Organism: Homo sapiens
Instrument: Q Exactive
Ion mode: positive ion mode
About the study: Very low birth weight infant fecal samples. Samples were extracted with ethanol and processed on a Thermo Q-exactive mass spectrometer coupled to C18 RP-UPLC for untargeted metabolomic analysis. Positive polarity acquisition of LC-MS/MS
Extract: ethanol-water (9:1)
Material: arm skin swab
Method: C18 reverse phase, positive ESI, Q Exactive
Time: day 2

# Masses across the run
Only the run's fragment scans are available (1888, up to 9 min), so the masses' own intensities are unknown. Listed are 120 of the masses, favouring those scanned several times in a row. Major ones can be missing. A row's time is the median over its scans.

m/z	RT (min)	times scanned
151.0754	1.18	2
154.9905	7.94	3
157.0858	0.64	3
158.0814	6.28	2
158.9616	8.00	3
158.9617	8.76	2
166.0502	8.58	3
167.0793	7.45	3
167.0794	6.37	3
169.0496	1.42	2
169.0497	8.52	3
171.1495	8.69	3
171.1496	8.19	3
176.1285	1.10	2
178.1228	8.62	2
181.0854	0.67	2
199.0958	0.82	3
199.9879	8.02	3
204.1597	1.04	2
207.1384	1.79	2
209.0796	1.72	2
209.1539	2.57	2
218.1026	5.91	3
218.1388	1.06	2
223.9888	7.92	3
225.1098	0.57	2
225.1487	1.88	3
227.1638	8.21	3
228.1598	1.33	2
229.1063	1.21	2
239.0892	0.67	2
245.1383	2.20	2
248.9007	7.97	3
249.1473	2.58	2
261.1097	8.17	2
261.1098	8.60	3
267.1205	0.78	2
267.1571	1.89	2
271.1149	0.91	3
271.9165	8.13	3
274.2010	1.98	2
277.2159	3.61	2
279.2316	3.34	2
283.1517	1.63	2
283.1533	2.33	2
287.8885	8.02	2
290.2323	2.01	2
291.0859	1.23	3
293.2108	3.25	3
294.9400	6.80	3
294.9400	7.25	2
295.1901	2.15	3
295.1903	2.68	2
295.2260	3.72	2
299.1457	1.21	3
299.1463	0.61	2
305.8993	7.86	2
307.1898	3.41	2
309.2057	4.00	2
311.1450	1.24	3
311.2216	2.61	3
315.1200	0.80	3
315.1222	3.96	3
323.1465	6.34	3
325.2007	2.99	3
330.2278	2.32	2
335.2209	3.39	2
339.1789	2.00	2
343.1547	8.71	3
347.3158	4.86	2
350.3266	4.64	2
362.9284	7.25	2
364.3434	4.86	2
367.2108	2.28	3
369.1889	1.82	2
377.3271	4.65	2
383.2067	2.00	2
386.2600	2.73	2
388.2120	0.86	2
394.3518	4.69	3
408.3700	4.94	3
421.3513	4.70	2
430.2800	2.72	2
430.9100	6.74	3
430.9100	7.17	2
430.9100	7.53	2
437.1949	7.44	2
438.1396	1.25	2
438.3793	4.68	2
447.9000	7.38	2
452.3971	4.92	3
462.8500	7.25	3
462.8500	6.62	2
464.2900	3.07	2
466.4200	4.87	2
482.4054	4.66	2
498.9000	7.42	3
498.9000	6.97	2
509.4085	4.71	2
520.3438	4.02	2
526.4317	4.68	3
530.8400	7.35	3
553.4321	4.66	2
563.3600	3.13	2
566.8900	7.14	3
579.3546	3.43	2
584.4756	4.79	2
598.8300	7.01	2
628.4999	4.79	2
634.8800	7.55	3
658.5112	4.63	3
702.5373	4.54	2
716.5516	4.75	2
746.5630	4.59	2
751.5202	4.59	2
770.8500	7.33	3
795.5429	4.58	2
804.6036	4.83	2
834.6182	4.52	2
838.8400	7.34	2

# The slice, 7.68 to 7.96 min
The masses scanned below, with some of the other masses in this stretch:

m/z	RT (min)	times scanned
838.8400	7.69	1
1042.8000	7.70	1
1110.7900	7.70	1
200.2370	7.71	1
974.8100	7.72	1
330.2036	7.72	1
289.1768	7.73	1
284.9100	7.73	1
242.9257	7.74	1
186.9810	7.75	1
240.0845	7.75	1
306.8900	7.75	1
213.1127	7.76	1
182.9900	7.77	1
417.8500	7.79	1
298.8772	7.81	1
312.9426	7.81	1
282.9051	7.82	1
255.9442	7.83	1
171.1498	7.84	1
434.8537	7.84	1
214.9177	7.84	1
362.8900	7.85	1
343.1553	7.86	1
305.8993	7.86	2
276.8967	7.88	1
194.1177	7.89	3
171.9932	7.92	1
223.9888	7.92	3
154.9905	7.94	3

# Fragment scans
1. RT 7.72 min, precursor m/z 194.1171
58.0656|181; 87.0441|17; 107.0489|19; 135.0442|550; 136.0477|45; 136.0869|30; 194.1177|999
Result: Tentatively (4-carboxyphenyl)methyl-trimethylazanium, C[N+](C)(C)Cc1ccc(C(=O)O)cc1 or a related isomer (C11H16NO2, [M]+).
Peak assignments: m/z 58.0656 C3H8N+ | m/z 135.0442 C8H7O2+ loss of C3H9N | m/z 194.1177 C11H16NO2+ (precursor)
Structure candidates for C11H16NO2 [M]+, most likely first: (4-carboxyphenyl)methyl-trimethylazanium, C[N+](C)(C)Cc1ccc(C(=O)O)cc1 34% | (3-carboxyphenyl)methyl-trimethylazanium, C[N+](C)(C)Cc1cccc(C(=O)O)c1 6% | something else 60%

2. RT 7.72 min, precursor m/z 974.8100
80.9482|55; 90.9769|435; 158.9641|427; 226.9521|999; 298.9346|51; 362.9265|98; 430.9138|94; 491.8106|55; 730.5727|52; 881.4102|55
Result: Reads as salt cluster ion.

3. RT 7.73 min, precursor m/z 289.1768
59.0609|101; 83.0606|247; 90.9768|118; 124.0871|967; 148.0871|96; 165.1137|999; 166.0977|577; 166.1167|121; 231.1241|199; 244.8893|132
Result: Best ion formula, uncertain: C14H21N6O+. Another ion of the same compound would help confirm this.
Peak assignments: m/z 59.0609 C2H7N2+ | m/z 83.0606 C4H7N2+ | m/z 124.0871 C6H10N3+ | m/z 148.0871 C8H10N3+ | m/z 165.1137 C8H13N4+ | m/z 166.0977 C8H12N3O+ | m/z 231.1241 C12H15N4O+ loss of C2H6N2

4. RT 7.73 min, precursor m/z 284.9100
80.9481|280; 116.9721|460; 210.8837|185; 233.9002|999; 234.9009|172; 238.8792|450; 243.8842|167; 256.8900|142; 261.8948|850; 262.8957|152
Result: Reads as inorganic or metal-containing ion.

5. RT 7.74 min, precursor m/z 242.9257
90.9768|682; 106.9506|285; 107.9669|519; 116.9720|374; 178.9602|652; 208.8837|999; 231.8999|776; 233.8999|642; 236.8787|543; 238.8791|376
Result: Reads as inorganic or metal-containing ion.

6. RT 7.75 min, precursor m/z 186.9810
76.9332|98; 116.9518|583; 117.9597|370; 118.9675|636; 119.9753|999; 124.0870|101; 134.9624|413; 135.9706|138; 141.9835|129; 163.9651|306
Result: Reads as inorganic or metal-containing ion.

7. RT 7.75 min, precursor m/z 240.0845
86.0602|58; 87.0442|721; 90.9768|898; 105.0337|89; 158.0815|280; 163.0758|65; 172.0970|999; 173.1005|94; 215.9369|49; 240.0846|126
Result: Best ion formula, uncertain: C9H15NNaO5+. Another ion of the same compound would help confirm this.
Peak assignments: m/z 86.0602 C4H8NO+ | m/z 87.0442 C4H7O2+ | m/z 105.0337 C7H5O+ | m/z 158.0815 C7H12NO3+ loss of C2H3NaO2 | m/z 172.0970 C8H14NO3+ loss of CHNaO2 | m/z 240.0846 C9H15NNaO5+ (precursor)

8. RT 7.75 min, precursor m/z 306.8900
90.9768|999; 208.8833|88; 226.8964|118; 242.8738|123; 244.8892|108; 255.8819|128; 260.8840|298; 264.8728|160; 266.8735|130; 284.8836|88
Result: Reads as inorganic or metal-containing ion.

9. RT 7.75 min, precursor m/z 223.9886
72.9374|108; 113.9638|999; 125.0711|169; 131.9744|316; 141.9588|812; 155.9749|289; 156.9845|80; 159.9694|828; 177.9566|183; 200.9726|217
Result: Reads as inorganic or metal-containing ion.

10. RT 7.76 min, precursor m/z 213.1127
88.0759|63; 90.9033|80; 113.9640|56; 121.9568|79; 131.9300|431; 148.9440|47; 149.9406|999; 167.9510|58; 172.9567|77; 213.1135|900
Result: Reads as inorganic or metal-containing ion.

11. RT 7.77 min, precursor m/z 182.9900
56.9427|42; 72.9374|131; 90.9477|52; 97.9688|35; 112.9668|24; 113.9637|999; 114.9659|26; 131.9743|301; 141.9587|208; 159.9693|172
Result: Reads as inorganic or metal-containing ion.

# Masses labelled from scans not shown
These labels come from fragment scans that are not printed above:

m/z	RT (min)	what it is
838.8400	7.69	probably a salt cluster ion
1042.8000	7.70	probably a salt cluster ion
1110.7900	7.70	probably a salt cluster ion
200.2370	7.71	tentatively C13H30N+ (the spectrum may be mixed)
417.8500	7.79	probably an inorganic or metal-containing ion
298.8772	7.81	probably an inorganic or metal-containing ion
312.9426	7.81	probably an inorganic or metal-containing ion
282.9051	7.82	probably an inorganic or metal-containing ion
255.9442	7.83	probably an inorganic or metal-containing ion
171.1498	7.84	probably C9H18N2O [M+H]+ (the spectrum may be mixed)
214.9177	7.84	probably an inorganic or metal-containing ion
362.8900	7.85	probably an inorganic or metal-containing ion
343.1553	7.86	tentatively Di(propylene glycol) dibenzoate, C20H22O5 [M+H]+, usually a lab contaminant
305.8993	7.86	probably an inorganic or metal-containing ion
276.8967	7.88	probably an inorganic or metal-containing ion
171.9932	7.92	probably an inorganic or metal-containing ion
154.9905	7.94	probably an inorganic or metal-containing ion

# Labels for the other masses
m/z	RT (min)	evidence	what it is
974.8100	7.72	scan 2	probably a salt cluster ion
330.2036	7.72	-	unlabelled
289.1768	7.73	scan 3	tentatively C14H21N6O+
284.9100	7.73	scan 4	probably an inorganic or metal-containing ion
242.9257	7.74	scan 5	probably an inorganic or metal-containing ion
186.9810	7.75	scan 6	probably an inorganic or metal-containing ion
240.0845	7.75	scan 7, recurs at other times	tentatively C9H15NNaO5+ (perhaps background, or a peak's tail)
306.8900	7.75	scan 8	probably an inorganic or metal-containing ion
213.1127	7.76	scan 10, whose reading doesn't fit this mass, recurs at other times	unlabelled (perhaps background, or a peak's tail)
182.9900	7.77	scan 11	probably an inorganic or metal-containing ion
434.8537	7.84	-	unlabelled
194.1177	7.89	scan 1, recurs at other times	tentatively (4-carboxyphenyl)methyl-trimethylazanium or an isomer, C11H16NO2 [M]+, usually a lab contaminant (perhaps background, or a peak's tail)
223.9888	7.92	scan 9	probably an inorganic or metal-containing ion